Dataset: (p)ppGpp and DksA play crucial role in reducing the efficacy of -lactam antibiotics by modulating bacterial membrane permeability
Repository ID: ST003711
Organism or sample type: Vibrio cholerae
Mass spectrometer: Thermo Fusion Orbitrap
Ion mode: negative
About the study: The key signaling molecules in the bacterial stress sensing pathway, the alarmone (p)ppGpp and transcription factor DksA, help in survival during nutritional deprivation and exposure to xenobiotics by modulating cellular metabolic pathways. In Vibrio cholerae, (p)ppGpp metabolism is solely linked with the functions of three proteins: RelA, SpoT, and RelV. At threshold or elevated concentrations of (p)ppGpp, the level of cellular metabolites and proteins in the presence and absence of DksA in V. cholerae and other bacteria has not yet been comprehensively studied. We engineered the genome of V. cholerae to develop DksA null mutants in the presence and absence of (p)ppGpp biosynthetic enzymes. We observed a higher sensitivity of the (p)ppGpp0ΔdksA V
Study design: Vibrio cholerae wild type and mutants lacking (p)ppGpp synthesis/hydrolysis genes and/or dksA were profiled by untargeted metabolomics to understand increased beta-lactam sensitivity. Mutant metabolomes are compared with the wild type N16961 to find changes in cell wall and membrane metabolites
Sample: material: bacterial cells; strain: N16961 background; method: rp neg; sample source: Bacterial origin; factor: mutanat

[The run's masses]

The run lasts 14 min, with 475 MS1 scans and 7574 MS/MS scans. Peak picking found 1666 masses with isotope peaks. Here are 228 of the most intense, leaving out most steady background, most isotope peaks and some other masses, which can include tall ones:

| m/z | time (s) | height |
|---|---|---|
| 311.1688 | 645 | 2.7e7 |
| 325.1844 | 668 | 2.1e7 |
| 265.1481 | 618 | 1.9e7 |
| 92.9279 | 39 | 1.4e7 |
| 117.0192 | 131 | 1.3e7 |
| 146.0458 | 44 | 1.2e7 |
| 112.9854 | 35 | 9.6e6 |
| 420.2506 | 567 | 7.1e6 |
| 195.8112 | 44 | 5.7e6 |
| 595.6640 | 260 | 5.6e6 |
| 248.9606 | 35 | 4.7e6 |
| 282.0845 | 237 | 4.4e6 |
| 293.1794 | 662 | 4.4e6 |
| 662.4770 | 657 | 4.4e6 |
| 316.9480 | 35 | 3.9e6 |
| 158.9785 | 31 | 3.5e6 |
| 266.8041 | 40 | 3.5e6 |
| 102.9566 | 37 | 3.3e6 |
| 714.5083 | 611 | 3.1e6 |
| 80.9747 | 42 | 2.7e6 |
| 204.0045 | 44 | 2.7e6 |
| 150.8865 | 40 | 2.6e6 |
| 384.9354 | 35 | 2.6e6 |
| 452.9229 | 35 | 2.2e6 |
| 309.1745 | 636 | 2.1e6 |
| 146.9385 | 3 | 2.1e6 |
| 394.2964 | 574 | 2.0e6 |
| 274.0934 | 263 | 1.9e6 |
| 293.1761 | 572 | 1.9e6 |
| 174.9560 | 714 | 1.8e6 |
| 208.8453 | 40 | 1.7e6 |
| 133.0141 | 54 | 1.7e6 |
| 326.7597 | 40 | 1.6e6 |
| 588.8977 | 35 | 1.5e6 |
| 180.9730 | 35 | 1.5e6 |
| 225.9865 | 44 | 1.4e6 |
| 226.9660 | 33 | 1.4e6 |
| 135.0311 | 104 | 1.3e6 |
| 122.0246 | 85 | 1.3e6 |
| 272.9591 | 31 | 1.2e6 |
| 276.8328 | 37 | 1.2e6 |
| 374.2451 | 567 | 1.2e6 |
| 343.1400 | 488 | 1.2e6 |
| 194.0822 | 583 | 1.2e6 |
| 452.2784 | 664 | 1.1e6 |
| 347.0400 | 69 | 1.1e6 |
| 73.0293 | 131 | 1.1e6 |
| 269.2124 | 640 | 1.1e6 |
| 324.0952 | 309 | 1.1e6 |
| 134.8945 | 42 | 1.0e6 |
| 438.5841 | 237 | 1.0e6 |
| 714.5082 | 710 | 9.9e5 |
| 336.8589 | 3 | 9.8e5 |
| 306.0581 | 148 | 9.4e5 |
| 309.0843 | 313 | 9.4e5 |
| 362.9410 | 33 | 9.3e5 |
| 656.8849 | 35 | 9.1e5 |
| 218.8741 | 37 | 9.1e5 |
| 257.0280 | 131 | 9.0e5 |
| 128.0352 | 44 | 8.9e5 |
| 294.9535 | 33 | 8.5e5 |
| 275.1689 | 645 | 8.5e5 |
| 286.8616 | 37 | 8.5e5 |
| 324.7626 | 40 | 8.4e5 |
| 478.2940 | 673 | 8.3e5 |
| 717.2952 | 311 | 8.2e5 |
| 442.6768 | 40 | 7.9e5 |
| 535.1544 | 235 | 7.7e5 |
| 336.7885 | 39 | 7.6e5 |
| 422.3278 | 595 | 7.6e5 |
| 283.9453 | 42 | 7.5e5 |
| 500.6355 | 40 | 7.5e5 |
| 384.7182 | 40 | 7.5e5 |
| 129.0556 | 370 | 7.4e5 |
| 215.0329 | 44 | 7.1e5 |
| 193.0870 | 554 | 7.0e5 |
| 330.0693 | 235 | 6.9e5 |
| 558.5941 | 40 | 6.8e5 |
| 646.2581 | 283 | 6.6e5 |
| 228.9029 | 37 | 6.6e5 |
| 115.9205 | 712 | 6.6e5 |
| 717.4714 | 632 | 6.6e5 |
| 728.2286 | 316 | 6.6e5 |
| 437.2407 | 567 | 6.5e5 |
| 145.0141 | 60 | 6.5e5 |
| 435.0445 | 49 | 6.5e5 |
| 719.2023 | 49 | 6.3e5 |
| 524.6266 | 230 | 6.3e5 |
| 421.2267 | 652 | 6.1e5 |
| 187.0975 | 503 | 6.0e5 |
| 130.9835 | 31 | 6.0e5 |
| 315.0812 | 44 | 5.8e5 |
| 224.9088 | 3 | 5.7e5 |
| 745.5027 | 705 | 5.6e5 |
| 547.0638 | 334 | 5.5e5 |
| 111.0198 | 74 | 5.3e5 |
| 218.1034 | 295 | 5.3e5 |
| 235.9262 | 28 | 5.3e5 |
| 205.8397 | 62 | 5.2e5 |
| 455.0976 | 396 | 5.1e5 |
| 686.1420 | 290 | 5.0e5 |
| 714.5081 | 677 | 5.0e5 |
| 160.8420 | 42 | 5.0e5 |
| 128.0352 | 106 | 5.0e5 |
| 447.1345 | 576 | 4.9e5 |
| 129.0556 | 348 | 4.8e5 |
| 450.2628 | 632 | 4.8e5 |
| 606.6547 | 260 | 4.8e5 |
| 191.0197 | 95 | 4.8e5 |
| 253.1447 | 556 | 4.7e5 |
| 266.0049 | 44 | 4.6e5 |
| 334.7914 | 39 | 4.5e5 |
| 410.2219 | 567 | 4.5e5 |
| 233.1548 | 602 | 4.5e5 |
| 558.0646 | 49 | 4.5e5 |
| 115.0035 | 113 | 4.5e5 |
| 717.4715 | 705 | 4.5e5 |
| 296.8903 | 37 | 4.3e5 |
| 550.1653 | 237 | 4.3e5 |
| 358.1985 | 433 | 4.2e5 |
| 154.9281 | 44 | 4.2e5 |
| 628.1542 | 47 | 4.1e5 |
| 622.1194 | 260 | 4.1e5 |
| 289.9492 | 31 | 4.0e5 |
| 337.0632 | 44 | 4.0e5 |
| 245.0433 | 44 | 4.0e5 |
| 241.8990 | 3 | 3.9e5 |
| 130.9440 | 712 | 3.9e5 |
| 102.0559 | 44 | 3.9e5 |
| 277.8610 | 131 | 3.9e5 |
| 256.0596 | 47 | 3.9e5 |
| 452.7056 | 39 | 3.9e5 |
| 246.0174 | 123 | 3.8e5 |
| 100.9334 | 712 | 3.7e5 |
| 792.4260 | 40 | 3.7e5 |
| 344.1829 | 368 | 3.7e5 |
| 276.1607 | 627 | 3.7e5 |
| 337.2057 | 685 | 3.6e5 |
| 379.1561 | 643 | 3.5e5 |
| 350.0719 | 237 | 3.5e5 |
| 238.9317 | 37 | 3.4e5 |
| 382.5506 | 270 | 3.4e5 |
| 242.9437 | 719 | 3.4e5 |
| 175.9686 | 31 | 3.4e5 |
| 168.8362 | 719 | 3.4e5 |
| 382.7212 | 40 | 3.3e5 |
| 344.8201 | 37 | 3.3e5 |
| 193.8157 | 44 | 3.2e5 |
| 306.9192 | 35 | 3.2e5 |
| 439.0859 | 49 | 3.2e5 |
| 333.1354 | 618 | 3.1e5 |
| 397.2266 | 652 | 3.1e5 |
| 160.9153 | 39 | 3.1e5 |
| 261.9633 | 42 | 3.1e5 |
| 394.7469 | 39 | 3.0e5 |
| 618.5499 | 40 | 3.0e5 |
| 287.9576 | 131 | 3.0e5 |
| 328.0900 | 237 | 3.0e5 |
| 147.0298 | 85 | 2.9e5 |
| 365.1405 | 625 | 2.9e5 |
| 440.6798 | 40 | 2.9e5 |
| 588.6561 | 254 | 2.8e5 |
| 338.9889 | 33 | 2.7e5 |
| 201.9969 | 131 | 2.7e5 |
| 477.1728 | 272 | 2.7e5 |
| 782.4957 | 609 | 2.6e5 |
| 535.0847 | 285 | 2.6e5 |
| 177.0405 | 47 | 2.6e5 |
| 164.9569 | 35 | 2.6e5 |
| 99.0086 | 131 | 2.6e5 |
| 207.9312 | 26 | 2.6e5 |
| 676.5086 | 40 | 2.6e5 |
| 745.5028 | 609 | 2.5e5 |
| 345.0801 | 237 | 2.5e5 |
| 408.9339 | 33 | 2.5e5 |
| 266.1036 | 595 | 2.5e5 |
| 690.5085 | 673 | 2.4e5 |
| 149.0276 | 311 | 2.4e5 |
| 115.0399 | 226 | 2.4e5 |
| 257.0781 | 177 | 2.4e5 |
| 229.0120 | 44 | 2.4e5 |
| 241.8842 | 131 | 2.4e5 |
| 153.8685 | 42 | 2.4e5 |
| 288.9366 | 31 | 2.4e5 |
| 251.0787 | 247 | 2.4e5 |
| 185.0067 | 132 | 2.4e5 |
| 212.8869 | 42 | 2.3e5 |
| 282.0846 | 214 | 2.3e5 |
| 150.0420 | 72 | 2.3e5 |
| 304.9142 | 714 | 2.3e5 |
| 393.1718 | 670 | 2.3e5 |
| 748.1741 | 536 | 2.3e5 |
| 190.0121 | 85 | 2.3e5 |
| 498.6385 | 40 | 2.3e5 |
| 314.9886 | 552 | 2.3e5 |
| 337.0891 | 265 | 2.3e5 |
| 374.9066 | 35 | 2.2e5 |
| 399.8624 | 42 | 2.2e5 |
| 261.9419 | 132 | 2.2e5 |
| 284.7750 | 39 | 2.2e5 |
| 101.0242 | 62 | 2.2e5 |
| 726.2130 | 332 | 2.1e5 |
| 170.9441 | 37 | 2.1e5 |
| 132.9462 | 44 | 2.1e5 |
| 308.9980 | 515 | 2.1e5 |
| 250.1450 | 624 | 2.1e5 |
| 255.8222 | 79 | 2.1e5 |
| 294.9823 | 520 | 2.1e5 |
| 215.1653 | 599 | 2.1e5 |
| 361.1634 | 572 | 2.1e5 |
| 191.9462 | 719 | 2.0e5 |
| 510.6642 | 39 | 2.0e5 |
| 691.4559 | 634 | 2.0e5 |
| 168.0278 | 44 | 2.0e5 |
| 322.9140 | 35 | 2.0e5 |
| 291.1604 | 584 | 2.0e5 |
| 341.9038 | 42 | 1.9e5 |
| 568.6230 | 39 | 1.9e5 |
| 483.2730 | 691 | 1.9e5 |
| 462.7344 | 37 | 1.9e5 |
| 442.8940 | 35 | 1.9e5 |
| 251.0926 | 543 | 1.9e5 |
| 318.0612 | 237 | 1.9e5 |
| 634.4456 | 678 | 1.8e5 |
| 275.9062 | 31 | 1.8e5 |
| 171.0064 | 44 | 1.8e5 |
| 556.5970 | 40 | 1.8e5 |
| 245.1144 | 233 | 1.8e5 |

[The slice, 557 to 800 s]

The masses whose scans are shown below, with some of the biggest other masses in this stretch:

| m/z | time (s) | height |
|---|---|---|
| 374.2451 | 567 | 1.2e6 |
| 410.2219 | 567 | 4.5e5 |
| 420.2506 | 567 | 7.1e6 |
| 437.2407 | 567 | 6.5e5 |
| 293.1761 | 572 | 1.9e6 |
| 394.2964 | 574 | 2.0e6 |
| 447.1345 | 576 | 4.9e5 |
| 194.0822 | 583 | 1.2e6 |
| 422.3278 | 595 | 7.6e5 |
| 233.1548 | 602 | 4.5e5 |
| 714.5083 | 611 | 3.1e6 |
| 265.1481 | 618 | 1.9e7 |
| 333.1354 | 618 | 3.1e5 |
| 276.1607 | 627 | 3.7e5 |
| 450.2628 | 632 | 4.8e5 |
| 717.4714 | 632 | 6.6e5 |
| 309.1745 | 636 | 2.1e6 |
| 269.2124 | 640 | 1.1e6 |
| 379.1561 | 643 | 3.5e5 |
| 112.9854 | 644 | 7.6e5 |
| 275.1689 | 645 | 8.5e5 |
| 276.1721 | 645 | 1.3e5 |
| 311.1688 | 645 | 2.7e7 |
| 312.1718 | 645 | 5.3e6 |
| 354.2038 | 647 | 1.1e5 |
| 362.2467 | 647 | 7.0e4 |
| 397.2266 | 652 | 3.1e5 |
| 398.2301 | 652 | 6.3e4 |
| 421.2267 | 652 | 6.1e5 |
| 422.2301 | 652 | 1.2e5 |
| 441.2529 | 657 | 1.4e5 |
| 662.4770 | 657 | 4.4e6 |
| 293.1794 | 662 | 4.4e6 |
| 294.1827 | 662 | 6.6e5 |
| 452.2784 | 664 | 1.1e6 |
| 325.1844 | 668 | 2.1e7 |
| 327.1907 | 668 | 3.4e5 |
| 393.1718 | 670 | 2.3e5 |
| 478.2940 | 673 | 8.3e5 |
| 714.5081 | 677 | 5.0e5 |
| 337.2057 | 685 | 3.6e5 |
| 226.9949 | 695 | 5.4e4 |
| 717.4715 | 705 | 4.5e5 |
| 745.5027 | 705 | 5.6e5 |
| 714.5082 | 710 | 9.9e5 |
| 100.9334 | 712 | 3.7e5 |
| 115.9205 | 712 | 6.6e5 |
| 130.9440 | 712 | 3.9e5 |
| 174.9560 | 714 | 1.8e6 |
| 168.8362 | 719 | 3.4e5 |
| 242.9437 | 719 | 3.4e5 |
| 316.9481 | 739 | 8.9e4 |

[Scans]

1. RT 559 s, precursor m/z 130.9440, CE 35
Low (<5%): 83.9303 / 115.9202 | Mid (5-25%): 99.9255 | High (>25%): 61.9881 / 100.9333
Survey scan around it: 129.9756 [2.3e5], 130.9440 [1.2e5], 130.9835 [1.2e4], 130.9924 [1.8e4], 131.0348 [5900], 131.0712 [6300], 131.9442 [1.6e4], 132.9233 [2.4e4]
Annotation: Likely inorganic or metal-containing ion. Estimated probability 0.80.

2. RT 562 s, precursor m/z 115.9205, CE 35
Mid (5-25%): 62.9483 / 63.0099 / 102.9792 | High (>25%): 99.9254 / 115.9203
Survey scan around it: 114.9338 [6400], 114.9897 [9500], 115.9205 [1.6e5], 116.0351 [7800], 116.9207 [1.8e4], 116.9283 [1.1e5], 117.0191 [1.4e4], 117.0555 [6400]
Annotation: Likely inorganic or metal-containing ion. Estimated probability 0.65.

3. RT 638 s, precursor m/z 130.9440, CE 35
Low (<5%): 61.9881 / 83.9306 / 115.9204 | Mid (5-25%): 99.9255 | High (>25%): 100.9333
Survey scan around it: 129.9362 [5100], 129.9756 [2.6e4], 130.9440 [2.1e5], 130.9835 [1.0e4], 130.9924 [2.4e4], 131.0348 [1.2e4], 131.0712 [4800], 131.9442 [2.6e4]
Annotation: Likely inorganic or metal-containing ion. Estimated probability 0.80.

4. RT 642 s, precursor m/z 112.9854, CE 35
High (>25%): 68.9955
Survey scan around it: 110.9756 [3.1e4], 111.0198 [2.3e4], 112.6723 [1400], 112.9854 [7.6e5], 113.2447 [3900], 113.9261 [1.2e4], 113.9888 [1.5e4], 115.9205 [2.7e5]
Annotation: Likely Trifluoroacetic acid, O=C(O)C(F)(F)F (C2HF3O2, [M-H]-). Estimated probability 0.77. Likely class: Carboxylic acids and derivatives. A better scan would help confirm this.
Candidates for C2HF3O2 [M-H]-, with the chance of each:
  Trifluoroacetic acid, O=C(O)C(F)(F)F, p=77%
  something else, p=23%
Peak assignments:
  m/z 68.9955 CF3- (CO2 lost)

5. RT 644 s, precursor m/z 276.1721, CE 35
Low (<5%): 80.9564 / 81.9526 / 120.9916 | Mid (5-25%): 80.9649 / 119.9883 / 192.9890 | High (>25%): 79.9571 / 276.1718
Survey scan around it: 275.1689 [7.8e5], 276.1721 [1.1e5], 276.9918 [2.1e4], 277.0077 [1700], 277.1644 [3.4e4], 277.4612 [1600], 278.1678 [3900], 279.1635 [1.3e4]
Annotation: Tentatively tetradec-1-ene-1-sulfonic acid, CCCCCCCCCCCCC=CS(=O)(=O)O or a related isomer (C14H28O3S, [M-H]-). Estimated probability 0.51. Likely class: Organic sulfonic acids and derivatives. The selected precursor is its M+1 isotope peak.

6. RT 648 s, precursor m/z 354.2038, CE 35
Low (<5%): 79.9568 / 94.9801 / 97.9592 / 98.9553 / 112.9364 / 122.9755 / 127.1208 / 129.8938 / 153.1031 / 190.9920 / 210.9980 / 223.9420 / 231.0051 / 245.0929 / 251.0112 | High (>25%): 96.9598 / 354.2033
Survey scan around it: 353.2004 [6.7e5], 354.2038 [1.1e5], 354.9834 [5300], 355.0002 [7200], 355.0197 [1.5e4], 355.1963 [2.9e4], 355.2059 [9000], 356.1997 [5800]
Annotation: C16H33O6S-; most likely C16H34O6S as [M-H]-. No structure assigned. Estimated probability 0.93. Likely class: Organic sulfuric acids and derivatives. The selected precursor is its M+1 isotope peak.

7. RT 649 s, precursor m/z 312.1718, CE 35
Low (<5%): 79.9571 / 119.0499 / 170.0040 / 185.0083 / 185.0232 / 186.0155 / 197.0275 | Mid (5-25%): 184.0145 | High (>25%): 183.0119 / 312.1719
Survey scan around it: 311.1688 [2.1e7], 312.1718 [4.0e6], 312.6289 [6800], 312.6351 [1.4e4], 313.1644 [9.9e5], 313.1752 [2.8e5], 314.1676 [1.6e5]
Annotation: C17H27O3S-; most likely C17H28O3S as [M-H]-. No structure assigned. Estimated probability 0.93. Likely class: Benzene and substituted derivatives. The selected precursor is its M+1 isotope peak.

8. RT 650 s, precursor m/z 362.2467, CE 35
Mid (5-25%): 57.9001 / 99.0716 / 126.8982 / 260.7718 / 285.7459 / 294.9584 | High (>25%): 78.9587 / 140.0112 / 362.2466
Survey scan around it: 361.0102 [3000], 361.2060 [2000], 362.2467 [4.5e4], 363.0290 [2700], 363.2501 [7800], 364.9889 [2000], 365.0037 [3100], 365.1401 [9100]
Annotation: Composition C18H37NO4P-; not identified further. A better scan would help confirm this. Estimated probability 0.91.
Peak assignments:
  m/z 78.9587 O3P-
  m/z 140.0112 C2H7NO4P-
  m/z 362.2466 C18H37NO4P- (precursor)

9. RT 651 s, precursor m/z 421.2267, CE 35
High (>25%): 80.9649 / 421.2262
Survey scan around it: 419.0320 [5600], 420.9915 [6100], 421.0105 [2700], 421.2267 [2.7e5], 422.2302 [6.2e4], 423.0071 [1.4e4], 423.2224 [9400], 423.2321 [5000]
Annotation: [M-H]- of C20H38O7S; probably Docusate, CCCCC(CC)COC(=O)CC(C(=O)OCC(CC)CCCC)S(=O)(=O)O or a near isomer. Estimated probability 0.73. Likely class: Fatty Acyls. A better scan would help confirm this.
Candidates for C20H38O7S [M-H]-, with the chance of each:
  Docusate, CCCCC(CC)COC(=O)CC(C(=O)OCC(CC)CCCC)S(=O)(=O)O, p=46%
  1,4-dioctoxy-1,4-dioxobutane-2-sulfonic acid, CCCCCCCCOC(=O)CC(C(=O)OCCCCCCCC)S(=O)(=O)O, p=9%
  CC(COC(=O)CC(C(=O)OCC(C)CC(C)(C)C)S(=O)(=O)O)CC(C)(C)C, p=6%
  1,4-di(octan-3-yloxy)-1,4-dioxobutane-2-sulfonic acid, CCCCCC(CC)OC(=O)CC(C(=O)OC(CC)CCCCC)S(=O)(=O)O, p=4%
  2,3-bis(2-ethylhexyl)-2-sulfobutanedioic acid, CCCCC(CC)CC(C(=O)O)C(CC(CC)CCCC)(C(=O)O)S(=O)(=O)O, p=3%
  something else, p=32%
Peak assignments:
  m/z 80.9649 HO3S-
  m/z 421.2262 C20H37O7S- (precursor)

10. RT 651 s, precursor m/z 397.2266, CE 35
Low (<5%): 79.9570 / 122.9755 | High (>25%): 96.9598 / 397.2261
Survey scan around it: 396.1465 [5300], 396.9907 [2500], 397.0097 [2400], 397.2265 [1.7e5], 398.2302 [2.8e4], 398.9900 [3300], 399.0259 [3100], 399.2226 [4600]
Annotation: Tentatively 2-[2-(2-dodecoxyethoxy)ethoxy]ethyl hydrogen sulfate, CCCCCCCCCCCCOCCOCCOCCOS(=O)(=O)O or a related isomer (C18H38O7S, [M-H]-). Estimated probability 0.59. Likely class: Organic sulfuric acids and derivatives.
Peak assignments:
  m/z 96.9598 HO4S-
  m/z 122.9755 C2H3O4S-
  m/z 397.2261 C18H37O7S- (precursor)

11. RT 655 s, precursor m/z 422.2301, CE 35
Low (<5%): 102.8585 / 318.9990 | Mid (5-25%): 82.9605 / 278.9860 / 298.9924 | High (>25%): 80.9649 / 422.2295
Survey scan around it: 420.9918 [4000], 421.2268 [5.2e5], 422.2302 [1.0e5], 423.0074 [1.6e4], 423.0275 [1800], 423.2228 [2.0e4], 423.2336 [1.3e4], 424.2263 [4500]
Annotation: [M-H]- of C20H38O7S; best candidate, uncertain: Docusate, CCCCC(CC)COC(=O)CC(C(=O)OCC(CC)CCCC)S(=O)(=O)O. Estimated probability 0.53. Likely class: Fatty Acyls. The selected precursor is its M+1 isotope peak.

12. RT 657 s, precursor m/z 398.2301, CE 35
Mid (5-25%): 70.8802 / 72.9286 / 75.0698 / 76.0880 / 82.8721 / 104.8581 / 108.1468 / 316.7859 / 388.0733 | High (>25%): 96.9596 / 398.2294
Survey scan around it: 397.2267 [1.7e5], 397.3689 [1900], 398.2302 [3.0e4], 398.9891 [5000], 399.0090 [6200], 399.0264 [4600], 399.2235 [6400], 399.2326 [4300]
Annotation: Composition C18H37O7S-; not identified further. The selected precursor is its M+1 isotope peak.

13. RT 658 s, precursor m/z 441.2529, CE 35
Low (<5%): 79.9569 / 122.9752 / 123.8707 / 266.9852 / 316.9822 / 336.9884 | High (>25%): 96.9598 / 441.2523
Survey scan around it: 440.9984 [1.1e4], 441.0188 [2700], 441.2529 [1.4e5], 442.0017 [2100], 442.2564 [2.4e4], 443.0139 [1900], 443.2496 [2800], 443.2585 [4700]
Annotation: Tentatively CCCCCCCCCCCCOCCOCCOCCOCCOS(=O)(=O)O or a related isomer (C20H42O8S, [M-H]-). Estimated probability 0.58. Likely class: Organic sulfuric acids and derivatives.
Peak assignments:
  m/z 96.9598 HO4S-
  m/z 122.9752 C2H3O4S-
  m/z 441.2523 C20H41O8S- (precursor)

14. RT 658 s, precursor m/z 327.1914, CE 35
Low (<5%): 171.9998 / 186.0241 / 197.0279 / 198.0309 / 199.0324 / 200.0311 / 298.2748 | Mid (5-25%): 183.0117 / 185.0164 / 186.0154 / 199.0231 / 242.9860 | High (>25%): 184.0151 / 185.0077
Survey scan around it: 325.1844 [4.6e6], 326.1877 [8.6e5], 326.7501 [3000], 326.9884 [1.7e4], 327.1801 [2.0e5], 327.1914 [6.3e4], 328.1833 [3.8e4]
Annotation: Tentative composition C18H29O3S-. The selected precursor is its M+2 isotope peak. The spectrum may be mixed.

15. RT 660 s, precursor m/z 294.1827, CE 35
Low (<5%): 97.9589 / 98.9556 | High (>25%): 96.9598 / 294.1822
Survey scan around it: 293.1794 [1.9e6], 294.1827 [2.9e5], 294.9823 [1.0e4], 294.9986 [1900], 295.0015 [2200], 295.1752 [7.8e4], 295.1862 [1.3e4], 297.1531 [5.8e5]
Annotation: Tentatively 11-methyltridecyl hydrogen sulfate, CCC(C)CCCCCCCCCCOS(=O)(=O)O or a related isomer (C14H30O4S, [M-H]-). Estimated probability 0.51. Likely class: Organic sulfuric acids and derivatives. The selected precursor is its M+1 isotope peak.

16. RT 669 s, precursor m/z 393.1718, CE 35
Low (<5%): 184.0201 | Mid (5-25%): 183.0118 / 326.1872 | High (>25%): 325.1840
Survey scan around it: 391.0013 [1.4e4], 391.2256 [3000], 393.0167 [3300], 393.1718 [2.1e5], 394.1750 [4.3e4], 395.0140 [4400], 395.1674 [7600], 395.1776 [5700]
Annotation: C19H30NaO5S-; most likely C18H30O3S as [M-H+HCOONa]-. No structure assigned. Estimated probability 0.93. Likely class: Benzene and substituted derivatives. This ion alone may not settle the call.
Peak assignments:
  m/z 183.0118 C8H7O3S-
  m/z 325.1840 C18H29O3S- (CHNaO2 lost)

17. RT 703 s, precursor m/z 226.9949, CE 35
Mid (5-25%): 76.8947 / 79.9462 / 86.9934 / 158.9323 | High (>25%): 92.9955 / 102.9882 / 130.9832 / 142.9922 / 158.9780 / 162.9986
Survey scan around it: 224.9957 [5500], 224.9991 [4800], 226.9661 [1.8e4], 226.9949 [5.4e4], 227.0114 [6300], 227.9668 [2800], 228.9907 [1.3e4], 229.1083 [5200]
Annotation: Composition C5H2F7O2-; not identified further. Estimated probability 0.99.
Peak assignments:
  m/z 92.9955 C3F3- (C2H2F4O2 lost)
  m/z 142.9922 C4F5- (CH2F2O2 lost)
  m/z 162.9986 C4HF6- (CHFO2 lost)

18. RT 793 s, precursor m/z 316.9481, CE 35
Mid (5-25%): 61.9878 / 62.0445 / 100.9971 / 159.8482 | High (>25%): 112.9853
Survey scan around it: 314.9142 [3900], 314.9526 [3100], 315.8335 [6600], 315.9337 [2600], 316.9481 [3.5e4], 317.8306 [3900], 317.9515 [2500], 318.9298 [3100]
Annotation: Likely inorganic or metal-containing ion. Estimated probability 0.65.

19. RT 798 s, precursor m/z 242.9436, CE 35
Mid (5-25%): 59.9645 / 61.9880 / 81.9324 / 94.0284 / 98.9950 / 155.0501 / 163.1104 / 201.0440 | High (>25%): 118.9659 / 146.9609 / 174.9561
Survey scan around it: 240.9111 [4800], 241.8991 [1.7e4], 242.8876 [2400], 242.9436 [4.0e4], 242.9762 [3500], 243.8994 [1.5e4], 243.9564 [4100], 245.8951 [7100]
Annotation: Likely inorganic or metal-containing ion. A better scan would help confirm this. Estimated probability 0.78.

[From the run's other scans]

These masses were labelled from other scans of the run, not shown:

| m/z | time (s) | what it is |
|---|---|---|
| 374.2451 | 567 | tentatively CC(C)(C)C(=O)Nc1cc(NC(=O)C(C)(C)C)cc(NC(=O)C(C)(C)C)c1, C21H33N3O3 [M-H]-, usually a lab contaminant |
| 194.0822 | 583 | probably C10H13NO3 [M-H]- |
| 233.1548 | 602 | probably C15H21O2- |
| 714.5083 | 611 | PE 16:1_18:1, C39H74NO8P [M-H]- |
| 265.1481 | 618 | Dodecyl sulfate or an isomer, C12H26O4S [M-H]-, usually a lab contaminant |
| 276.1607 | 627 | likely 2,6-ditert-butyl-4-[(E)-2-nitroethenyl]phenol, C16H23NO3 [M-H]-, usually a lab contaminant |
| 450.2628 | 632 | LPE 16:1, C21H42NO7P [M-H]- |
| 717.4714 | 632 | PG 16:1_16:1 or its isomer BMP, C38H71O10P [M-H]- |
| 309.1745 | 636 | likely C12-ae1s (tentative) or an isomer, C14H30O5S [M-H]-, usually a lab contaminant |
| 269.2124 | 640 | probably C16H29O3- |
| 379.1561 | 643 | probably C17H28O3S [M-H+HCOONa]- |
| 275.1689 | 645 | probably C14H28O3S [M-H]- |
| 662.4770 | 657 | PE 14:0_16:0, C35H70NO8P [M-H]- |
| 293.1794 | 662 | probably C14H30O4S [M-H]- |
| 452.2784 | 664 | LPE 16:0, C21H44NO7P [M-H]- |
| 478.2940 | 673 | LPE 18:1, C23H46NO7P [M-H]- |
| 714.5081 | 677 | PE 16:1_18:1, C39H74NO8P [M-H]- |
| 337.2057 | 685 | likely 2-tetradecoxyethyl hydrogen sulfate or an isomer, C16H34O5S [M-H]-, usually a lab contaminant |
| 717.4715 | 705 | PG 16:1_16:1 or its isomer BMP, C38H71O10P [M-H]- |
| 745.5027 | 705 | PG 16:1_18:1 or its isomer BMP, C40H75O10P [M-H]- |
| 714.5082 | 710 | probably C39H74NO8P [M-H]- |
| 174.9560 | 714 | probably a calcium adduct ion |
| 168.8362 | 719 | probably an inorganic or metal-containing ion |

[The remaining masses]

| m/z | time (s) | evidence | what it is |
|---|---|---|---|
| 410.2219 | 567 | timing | probably [M+Cl]- of the molecule that gives 374.2451 (C21H33N3O3), usually a lab contaminant |
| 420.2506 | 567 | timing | probably [M+HCOO]- of the molecule that gives 374.2451 (C21H33N3O3), usually a lab contaminant |
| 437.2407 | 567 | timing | probably [M+NO3]- of the molecule that gives 374.2451 (C21H33N3O3), usually a lab contaminant |
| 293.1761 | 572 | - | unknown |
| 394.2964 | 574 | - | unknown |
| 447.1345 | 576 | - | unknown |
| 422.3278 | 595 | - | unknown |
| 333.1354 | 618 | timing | probably [M-H+HCOONa]- of the molecule that gives 265.1481 (Dodecyl sulfate or an isomer), usually a lab contaminant |
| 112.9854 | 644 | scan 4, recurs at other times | likely Trifluoroacetic acid, C2HF3O2 [M-H]-, usually a lab contaminant (perhaps background, or a peak's tail) |
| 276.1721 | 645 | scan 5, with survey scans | probably an isotope peak of 275.1689 |
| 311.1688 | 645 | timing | probably [M-H]- of the molecule that gives 379.1561 (C17H28O3S) |
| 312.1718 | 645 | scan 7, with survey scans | probably an isotope peak of 311.1688 |
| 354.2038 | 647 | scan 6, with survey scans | probably an isotope peak of 353.2004 |
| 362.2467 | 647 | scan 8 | probably C18H37NO4P- |
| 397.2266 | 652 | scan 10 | tentatively 2-[2-(2-dodecoxyethoxy)ethoxy]ethyl hydrogen sulfate or an isomer, C18H38O7S [M-H]-, usually a lab contaminant |
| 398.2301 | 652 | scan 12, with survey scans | probably an isotope peak of 397.2266 |
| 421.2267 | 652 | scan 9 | likely Docusate or an isomer, C20H38O7S [M-H]-, usually a lab contaminant |
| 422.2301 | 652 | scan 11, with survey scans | probably an isotope peak of 421.2267 |
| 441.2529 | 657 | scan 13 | tentatively CCCCCCCCCCCCOCCOCCOCCOCCOS(=O)(=O)O or an isomer, C20H42O8S [M-H]-, usually a lab contaminant |
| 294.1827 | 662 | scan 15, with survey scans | probably an isotope peak of 293.1794 |
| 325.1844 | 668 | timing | probably [M-H]- of the molecule that gives 393.1718 (C18H30O3S) |
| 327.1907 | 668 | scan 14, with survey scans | probably an isotope peak of 325.1844 |
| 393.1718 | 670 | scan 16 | probably C18H30O3S [M-H+HCOONa]- |
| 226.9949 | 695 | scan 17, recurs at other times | C5H2F7O2- (perhaps background, or a peak's tail) |
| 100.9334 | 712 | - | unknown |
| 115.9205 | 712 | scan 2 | probably an inorganic or metal-containing ion |
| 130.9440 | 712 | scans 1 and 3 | probably an inorganic or metal-containing ion |
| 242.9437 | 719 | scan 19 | probably an inorganic or metal-containing ion |
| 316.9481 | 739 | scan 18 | probably an inorganic or metal-containing ion |

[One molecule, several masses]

- At 567 s, 4 masses probably come from one molecule, tentatively CC(C)(C)C(=O)Nc1cc(NC(=O)C(C)(C)C)cc(NC(=O)C(C)(C)C)c1 (C21H33N3O3), usually a lab contaminant: 374.2451 [M-H]-, 420.2506 [M+HCOO]-, 410.2219 [M+Cl]- and 437.2407 [M+NO3]-.
- At 618 s, 2 masses probably come from one molecule, Dodecyl sulfate or an isomer (C12H26O4S), usually a lab contaminant: 265.1481 [M-H]- and 333.1354 [M-H+HCOONa]-.
- At 643 s, 2 masses probably come from one molecule, C17H28O3S: 379.1561 [M-H+HCOONa]- and 311.1688 [M-H]-.
- At 670 s, 2 masses probably come from one molecule, C18H30O3S: 393.1718 [M-H+HCOONa]- and 325.1844 [M-H]-.